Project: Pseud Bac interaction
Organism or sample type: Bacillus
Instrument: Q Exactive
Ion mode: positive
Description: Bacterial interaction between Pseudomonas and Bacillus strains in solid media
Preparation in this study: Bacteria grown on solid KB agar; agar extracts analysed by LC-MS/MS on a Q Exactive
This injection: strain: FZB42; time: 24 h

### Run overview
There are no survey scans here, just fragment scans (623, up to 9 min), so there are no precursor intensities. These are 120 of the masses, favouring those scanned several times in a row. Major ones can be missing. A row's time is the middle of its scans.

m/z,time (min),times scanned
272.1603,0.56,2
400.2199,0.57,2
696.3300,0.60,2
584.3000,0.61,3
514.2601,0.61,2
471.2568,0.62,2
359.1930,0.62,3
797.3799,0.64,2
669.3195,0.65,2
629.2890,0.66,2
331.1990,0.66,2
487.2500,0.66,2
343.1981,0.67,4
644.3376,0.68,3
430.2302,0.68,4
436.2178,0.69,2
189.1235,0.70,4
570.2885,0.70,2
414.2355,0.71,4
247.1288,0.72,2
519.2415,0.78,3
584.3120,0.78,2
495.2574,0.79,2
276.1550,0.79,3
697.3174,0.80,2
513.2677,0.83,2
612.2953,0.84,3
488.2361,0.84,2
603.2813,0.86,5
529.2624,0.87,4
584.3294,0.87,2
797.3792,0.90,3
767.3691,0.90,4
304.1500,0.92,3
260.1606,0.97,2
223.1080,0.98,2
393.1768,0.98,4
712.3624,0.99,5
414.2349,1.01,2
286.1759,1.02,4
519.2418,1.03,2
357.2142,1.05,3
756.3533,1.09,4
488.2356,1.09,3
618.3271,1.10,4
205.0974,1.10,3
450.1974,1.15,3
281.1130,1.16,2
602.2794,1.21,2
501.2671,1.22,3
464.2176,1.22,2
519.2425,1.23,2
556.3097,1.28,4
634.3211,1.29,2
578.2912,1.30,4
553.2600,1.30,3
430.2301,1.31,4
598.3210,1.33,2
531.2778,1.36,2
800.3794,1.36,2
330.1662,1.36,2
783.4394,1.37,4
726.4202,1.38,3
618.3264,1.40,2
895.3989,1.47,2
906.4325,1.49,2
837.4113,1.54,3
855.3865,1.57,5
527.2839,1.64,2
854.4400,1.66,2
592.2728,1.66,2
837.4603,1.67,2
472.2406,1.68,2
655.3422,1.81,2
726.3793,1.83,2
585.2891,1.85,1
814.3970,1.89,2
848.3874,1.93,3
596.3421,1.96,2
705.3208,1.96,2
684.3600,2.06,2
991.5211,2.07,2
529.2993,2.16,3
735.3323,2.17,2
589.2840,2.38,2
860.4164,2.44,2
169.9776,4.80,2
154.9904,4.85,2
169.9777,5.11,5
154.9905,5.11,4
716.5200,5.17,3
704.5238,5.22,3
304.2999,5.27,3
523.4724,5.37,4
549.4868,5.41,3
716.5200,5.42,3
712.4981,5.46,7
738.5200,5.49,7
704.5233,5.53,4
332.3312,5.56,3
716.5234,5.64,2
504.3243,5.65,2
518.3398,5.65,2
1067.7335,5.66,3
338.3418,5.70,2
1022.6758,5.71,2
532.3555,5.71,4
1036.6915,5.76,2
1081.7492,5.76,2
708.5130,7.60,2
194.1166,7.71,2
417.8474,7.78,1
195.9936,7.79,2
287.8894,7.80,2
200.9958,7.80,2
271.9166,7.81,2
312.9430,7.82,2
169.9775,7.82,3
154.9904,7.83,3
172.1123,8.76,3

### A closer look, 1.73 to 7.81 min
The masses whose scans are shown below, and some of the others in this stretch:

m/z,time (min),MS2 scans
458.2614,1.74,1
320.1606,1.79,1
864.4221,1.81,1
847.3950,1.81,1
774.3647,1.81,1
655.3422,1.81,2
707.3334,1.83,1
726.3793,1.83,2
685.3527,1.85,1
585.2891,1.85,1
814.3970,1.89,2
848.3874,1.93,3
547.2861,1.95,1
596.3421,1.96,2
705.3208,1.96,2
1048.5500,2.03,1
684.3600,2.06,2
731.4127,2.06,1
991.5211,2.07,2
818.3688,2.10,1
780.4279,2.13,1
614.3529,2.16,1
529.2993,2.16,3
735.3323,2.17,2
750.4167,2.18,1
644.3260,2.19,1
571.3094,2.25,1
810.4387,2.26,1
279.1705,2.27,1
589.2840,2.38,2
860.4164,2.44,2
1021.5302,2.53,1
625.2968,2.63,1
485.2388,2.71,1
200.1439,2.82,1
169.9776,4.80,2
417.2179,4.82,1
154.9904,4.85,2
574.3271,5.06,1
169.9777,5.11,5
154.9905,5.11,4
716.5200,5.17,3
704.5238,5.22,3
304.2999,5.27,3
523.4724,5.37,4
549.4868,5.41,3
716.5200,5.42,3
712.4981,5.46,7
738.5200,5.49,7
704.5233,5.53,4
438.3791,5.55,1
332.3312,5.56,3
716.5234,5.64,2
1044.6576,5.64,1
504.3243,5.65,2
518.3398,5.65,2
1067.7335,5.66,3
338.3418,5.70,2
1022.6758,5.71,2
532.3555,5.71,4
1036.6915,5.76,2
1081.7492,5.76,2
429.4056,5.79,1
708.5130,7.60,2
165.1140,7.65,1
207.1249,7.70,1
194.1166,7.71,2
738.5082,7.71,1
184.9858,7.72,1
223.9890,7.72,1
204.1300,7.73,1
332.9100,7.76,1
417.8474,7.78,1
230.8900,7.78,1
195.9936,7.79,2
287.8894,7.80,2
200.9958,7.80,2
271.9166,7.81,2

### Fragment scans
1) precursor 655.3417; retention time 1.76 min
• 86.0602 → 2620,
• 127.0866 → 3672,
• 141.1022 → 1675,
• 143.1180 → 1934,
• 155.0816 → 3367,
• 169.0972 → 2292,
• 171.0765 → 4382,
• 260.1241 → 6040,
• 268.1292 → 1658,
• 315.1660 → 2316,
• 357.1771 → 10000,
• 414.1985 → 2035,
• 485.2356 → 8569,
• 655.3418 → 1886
Tentative composition C28H47N8O10+. Estimated probability 0.58.
Annotated peaks: 655.3418 precursor; 485.2356 C20H33N6O8+; 414.1985 C17H28N5O7+; 268.1292 C12H18N3O4+; 260.1241 C10H18N3O5+; 171.0765 C7H11N2O3+; 169.0972 C8H13N2O2+; 143.1180 C7H15N2O+; 141.1022 C7H13N2O+; 86.0602 C4H8NO+

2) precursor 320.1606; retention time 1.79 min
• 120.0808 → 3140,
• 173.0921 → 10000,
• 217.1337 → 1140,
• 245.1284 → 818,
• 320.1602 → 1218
Likely Phe-Pro-Gly, NC(Cc1ccccc1)C(=O)N1CCCC1C(=O)NCC(=O)O or a close isomer (C16H21N3O4, [M+H]+). Estimated probability 0.81. Class: Carboxylic acids and derivatives.
Annotated peaks: 320.1602 precursor; 245.1284 C14H17N2O2+ loss of C2H5NO2; 217.1337 C13H17N2O+; 173.0921 C7H13N2O3+; 120.0808 C8H10N+

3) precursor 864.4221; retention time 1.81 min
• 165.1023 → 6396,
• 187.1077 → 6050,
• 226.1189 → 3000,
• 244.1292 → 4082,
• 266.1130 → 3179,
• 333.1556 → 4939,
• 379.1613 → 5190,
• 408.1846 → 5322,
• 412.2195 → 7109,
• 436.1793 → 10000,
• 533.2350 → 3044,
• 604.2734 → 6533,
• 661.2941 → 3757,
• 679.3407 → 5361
Fragments with one fitting formula: 165.1023 C9H13N2O+. Formula: undetermined. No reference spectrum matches.

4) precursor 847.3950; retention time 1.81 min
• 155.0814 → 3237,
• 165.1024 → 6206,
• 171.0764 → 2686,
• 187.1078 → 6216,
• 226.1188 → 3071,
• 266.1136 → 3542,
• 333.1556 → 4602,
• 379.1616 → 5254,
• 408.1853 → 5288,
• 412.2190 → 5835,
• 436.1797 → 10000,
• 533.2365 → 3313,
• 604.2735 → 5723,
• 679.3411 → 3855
Fragments with one fitting formula: 171.0764 C7H11N2O3+, 165.1024 C9H13N2O+. Formula: undetermined. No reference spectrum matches.

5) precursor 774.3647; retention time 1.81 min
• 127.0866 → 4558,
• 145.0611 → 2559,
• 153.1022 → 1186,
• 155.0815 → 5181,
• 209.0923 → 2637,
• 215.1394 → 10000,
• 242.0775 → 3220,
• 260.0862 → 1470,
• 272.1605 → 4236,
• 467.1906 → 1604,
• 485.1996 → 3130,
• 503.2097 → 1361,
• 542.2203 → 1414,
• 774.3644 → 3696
Fragments with one fitting formula: 153.1022 C8H13N2O+, 145.0611 C5H9N2O3+. Formula: undetermined. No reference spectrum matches.

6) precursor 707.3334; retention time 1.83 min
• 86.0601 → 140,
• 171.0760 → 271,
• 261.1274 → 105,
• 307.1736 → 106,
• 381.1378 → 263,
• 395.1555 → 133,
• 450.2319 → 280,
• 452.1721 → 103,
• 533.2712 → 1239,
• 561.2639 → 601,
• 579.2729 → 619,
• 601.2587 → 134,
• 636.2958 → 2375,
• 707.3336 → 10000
Tentative composition C29H48N8NaO11+. Estimated probability 0.82.
Annotated peaks: 707.3336 precursor; 636.2958 C26H43N7NaO10+ loss of C3H5NO; 452.1721 C12H27N7NaO10+; 171.0760 C7H11N2O3+; 86.0601 C4H8NO+

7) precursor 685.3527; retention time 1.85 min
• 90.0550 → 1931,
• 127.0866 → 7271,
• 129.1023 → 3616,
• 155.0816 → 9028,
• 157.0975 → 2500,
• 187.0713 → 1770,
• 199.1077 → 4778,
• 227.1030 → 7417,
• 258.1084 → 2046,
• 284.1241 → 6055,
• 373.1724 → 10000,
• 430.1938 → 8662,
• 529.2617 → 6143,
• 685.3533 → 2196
Tentative composition C29H49N8O11+. Estimated probability 0.67.
Annotated peaks: 685.3533 precursor; 529.2617 C22H37N6O9+; 430.1938 C17H28N5O8+; 284.1241 C12H18N3O5+; 258.1084 C10H16N3O5+; 227.1030 C10H15N2O4+; 199.1077 C9H15N2O3+; 187.0713 C7H11N2O4+; 157.0975 C7H13N2O2+; 129.1023 C6H13N2O+; 90.0550 C3H8NO2+

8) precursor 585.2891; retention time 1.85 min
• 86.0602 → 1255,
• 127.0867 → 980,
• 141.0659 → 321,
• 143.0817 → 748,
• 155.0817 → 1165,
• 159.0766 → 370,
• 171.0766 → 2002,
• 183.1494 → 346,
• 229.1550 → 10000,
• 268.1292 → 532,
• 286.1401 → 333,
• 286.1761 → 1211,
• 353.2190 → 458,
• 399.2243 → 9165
C25H41N6O10+; most likely C25H40N6O10 as [M+H]+. No structure assigned. Estimated probability 0.76.
Annotated peaks: 399.2243 C18H31N4O6+; 353.2190 C17H29N4O4+; 286.1761 C13H24N3O4+; 268.1292 C12H18N3O4+; 229.1550 C11H21N2O3+; 171.0766 C7H11N2O3+; 143.0817 C6H11N2O2+; 86.0602 C4H8NO+

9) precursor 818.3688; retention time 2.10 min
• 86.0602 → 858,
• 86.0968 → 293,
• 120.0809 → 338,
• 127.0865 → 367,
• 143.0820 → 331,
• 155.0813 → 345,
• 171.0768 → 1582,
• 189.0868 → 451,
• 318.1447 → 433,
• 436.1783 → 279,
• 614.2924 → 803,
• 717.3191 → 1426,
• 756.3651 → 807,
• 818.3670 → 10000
Fragments with one fitting formula: 171.0768 C7H11N2O3+, 143.0820 C6H11N2O2+, 120.0809 C8H10N+, 86.0968 C5H12N+, 86.0602 C4H8NO+. Possible markers: 120.0809 (phenylalanine immonium), 86.0968 (leucine or isoleucine immonium). Formula: undetermined. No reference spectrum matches.

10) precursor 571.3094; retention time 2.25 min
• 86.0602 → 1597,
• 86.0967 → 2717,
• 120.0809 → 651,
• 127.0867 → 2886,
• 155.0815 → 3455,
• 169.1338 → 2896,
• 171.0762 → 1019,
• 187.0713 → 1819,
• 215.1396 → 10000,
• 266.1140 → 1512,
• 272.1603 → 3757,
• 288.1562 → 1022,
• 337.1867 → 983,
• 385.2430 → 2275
C25H43N6O9+; most likely C25H42N6O9 as [M+H]+. No structure assigned. Estimated probability 0.83.
Annotated peaks: 385.2430 C17H37O9+; 288.1562 C12H22N3O5+; 272.1603 C12H22N3O4+; 266.1140 C12H16N3O4+; 215.1396 C10H19N2O3+; 187.0713 C7H11N2O4+; 171.0762 C7H11N2O3+; 169.1338 C9H17N2O+; 120.0809 C8H10N+; 86.0967 C5H12N+; 86.0602 C4H8NO+

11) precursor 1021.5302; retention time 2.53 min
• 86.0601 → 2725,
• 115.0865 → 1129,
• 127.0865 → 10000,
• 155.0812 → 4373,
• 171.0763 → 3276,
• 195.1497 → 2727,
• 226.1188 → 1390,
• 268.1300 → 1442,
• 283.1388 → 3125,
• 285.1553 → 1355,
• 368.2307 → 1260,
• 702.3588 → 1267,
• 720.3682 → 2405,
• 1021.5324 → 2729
Fragments with one fitting formula: 171.0763 C7H11N2O3+, 115.0865 C5H11N2O+, 86.0601 C4H8NO+. Formula: undetermined. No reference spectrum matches.

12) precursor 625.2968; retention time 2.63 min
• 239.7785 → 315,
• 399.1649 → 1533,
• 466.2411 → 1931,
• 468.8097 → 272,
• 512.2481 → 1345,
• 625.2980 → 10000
C29H42N6NaO8+; most likely C29H42N6O8 as [M+Na]+. No structure assigned. This scan alone may not settle the call. Estimated probability 0.88.
Annotated peaks: 625.2980 precursor; 512.2481 C24H35N5NaO6+; 466.2411 C22H37NNaO8+; 399.1649 C18H24N4NaO5+

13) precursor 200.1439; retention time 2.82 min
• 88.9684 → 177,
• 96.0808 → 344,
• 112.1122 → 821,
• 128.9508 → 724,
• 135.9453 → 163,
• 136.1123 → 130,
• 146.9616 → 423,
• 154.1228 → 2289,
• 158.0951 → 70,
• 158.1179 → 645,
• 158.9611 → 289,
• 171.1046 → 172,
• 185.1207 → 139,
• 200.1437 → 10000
Fragments with one fitting formula: 96.0808 C6H10N+. Formula: undetermined. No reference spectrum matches.

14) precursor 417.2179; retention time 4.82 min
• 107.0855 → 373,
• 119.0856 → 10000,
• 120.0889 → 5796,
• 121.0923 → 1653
Fragments with one fitting formula: 119.0856 C9H11+. Formula candidates: C26H29N2O3+, score 0.84. Top candidate: [M+H]+ of C26H28N2O3. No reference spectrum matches.

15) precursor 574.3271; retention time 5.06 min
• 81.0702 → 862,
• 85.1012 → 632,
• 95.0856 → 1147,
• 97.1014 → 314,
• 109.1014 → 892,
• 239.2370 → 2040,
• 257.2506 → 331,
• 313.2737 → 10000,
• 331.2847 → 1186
Tentatively the lipid SQMG 16:0 (C25H48O11S, [M+NH4]+). Estimated probability 0.59.
Annotated peaks: 331.2847 C19H39O4+; 313.2737 C19H37O3+; 239.2370 C16H31O+; 109.1014 C8H13+; 95.0856 C7H11+; 85.1012 C6H13+; 81.0702 C6H9+

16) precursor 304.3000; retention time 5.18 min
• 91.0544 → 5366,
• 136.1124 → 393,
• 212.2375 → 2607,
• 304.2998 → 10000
C21H38N+; most likely C21H38N as [M]+. No structure assigned. Estimated probability 0.88. Class: Benzene and substituted derivatives.
Annotated peaks: 304.2998 precursor; 212.2375 C14H30N+ loss of C7H8; 136.1124 C9H14N+; 91.0544 C7H7+

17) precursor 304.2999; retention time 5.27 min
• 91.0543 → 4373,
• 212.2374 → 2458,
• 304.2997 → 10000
[M]+ of C21H38N: Benzododecinium, CCCCCCCCCCCC[N+](C)(C)Cc1ccccc1, or an isomer much like it. Estimated probability 0.97. Class: Benzene and substituted derivatives.
Annotated peaks: 304.2997 precursor; 212.2374 C14H30N+ loss of C7H8; 91.0543 C7H7+

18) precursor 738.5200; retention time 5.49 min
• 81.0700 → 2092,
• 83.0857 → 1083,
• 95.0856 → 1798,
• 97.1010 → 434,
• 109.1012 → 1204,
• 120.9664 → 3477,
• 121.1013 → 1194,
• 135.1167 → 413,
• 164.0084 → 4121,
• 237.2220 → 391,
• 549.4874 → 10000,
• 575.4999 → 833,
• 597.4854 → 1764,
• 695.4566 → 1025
Fragments with one fitting formula: 121.1013 C9H13+, 109.1012 C8H13+, 95.0856 C7H11+, 83.0857 C6H11+, 81.0700 C6H9+. Formula: undetermined. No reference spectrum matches.

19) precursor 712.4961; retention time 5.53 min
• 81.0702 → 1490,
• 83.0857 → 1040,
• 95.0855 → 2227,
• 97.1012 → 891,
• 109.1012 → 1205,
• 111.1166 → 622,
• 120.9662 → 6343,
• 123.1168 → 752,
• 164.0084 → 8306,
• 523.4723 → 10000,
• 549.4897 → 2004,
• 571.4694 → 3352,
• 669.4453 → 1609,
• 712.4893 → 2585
Fragments with one fitting formula: 123.1168 C9H15+, 111.1166 C8H15+, 109.1012 C8H13+, 97.1012 C7H13+, 95.0855 C7H11+, 83.0857 C6H11+, 81.0702 C6H9+. Formula: undetermined. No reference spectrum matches.

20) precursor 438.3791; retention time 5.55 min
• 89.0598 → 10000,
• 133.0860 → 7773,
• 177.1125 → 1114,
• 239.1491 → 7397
C23H52NO6+; most likely C23H48O6 as [M+NH4]+. No structure assigned. Estimated probability 0.89.
Annotated peaks: 239.1491 C10H23O6+
Chance of each structure for C23H48O6 [M+NH4]+: 2-[2-[2-[2-(2-tridecoxyethoxy)ethoxy]ethoxy]ethoxy]ethanol, CCCCCCCCCCCCCOCCOCCOCCOCCOCCO, p=20%; CCCCCCCCCCCC(C)OCCOCCOCCOCCOCCO (in silico), p=11%; none of these, p=69%

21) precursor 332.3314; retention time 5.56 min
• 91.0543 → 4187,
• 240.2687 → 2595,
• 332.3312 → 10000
Tentatively Benzyl-dimethyl-tetradecylammonium, CCCCCCCCCCCCCC[N+](C)(C)Cc1ccccc1 or a related isomer (C23H42N, [M]+). Estimated probability 0.60.
Annotated peaks: 332.3312 precursor; 240.2687 C16H34N+ loss of C7H8; 91.0543 C7H7+

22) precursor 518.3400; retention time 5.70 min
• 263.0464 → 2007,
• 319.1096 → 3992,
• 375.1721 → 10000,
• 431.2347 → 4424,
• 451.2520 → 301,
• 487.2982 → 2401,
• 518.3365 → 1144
Precursor loses CH5N to 487.2982. Formula candidates: C30H49NO4P+, score 0.40. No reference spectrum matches.

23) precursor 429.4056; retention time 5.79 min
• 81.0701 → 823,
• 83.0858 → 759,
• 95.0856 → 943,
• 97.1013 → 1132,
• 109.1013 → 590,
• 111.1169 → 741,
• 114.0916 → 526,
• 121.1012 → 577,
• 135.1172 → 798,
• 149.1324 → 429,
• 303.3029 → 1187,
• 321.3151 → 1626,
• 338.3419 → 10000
Tentative composition C25H53N2O3+. Estimated probability 0.78.
Annotated peaks: 338.3419 C22H44NO+ loss of C3H9NO2; 321.3151 C22H41O+; 149.1324 C11H17+; 135.1172 C10H15+; 121.1012 C9H13+; 114.0916 C6H12NO+; 111.1169 C8H15+; 109.1013 C8H13+; 97.1013 C7H13+; 95.0856 C7H11+; 83.0858 C6H11+; 81.0701 C6H9+

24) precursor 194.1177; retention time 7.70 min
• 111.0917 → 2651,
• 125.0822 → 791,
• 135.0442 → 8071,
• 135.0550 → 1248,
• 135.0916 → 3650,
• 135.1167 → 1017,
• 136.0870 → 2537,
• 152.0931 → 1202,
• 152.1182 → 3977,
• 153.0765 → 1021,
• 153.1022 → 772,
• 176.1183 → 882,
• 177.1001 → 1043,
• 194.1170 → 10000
Tentative composition C11H16NO2+.

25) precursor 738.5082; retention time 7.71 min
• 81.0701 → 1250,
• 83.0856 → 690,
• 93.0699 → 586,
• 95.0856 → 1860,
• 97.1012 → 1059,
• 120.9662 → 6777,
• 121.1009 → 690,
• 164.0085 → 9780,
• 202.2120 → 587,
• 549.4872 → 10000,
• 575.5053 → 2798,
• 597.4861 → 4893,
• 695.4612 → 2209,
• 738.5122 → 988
Probably PE 34:2, C39H74NO8P, as [M+Na]+. This ion alone may not settle the call. Estimated probability 0.72.
Annotated peaks: 738.5122 precursor; 695.4612 C37H69NaO8P+ loss of C2H5N; 575.5053 C37H67O4+; 164.0085 C2H8NNaO4P+; 121.1009 C9H13+; 97.1012 C7H13+; 95.0856 C7H11+; 93.0699 C7H9+; 83.0856 C6H11+; 81.0701 C6H9+

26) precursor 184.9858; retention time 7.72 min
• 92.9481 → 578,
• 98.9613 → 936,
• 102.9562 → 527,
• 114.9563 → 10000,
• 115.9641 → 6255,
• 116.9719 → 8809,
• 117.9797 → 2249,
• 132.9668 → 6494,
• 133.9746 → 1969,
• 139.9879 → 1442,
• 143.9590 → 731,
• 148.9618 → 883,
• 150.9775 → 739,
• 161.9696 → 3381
Reads as inorganic or metal-containing ion. Estimated probability 0.80.

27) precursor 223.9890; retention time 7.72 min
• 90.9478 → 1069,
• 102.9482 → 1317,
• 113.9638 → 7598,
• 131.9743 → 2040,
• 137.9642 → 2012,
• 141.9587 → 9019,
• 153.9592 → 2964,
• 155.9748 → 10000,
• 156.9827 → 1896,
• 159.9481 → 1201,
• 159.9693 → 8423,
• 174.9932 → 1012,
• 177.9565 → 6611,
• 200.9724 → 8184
Reads as inorganic or metal-containing ion. Estimated probability 0.80.

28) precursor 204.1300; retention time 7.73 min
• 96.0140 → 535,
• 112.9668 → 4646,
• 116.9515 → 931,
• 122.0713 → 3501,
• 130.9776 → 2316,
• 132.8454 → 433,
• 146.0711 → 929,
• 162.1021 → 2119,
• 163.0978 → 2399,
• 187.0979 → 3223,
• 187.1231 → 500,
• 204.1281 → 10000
Formula: undetermined. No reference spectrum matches.

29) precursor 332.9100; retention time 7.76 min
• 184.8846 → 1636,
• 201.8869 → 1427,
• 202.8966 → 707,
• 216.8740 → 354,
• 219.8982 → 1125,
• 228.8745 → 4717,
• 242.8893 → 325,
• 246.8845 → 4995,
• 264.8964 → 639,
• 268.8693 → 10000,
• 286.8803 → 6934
Reads as inorganic or metal-containing ion. Estimated probability 0.80.

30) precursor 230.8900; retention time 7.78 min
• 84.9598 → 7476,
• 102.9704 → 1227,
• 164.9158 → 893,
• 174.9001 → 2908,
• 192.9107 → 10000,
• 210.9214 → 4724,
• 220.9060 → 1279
Reads as inorganic or metal-containing ion. Estimated probability 0.80.

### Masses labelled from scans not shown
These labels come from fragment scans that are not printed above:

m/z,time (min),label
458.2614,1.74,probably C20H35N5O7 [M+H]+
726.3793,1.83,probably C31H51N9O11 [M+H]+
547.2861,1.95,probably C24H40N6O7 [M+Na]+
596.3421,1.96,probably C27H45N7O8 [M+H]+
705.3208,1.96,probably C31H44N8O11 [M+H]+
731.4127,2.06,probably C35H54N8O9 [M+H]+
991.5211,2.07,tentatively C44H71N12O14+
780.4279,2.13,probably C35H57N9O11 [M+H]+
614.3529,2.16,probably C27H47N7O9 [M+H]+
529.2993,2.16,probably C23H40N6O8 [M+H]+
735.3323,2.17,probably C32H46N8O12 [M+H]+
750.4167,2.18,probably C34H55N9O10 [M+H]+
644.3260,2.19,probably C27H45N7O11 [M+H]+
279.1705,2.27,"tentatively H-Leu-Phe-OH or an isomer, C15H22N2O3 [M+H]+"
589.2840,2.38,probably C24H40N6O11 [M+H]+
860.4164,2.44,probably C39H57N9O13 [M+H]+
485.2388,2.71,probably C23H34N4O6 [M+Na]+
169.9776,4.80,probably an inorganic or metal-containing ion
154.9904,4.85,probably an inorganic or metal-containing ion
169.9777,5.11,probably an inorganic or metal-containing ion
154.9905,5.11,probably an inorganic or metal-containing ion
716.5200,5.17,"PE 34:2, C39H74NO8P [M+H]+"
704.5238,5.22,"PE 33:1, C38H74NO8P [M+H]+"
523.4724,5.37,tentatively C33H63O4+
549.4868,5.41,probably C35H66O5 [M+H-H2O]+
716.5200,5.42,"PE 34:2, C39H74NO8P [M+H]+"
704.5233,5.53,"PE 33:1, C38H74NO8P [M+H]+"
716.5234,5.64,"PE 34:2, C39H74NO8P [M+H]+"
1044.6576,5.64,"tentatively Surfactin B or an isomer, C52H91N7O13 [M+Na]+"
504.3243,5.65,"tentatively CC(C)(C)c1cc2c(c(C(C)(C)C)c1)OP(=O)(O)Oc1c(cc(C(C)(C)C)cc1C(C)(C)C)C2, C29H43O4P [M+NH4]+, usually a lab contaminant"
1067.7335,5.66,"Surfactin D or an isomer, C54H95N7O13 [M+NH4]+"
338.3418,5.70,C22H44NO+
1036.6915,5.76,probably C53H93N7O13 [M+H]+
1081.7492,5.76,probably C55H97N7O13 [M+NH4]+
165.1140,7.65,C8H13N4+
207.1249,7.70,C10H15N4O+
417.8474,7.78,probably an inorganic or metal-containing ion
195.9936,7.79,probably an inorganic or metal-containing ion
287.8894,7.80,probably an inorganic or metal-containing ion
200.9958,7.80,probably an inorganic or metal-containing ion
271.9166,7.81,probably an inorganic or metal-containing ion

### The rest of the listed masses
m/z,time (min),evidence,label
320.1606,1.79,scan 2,"likely Phe-Pro-Gly or an isomer, C16H21N3O4 [M+H]+"
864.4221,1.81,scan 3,not assigned
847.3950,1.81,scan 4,not assigned
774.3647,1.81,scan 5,not assigned
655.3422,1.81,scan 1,tentatively C28H47N8O10+
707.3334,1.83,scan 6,tentatively C29H48N8NaO11+
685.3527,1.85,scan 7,tentatively C29H49N8O11+
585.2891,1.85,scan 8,probably C25H40N6O10 [M+H]+
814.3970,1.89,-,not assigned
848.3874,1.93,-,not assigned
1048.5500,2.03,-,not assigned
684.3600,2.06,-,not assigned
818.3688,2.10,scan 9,not assigned
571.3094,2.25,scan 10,probably C25H42N6O9 [M+H]+
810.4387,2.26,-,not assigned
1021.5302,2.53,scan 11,not assigned
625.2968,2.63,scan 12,probably C29H42N6O8 [M+Na]+
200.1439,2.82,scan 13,not assigned
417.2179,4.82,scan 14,not assigned
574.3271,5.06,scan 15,"tentatively SQMG 16:0, C25H48O11S [M+NH4]+"
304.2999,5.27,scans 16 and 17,"Benzododecinium or an isomer, C21H38N [M]+, usually a lab contaminant"
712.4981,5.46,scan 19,not assigned
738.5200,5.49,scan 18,not assigned
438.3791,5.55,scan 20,probably C23H48O6 [M+NH4]+
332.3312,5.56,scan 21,"tentatively Benzyl-dimethyl-tetradecylammonium or an isomer, C23H42N [M]+, usually a lab contaminant"
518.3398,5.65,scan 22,not assigned
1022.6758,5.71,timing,probably [M+H]+ of the molecule that gives 1044.6576 (tentatively Surfactin B or an isomer)
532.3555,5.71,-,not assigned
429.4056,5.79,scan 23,tentatively C25H53N2O3+
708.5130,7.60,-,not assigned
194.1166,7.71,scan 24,tentatively C11H16NO2+
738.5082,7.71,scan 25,"likely PE 34:2, C39H74NO8P [M+Na]+"
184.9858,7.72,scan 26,probably an inorganic or metal-containing ion
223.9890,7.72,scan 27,probably an inorganic or metal-containing ion
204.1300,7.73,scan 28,not assigned
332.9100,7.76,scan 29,probably an inorganic or metal-containing ion
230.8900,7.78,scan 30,probably an inorganic or metal-containing ion

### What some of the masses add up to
- At 5.64 min, 2 masses probably come from one molecule, tentatively Surfactin B or an isomer (C52H91N7O13): 1044.6576 [M+Na]+ and 1022.6758 [M+H]+.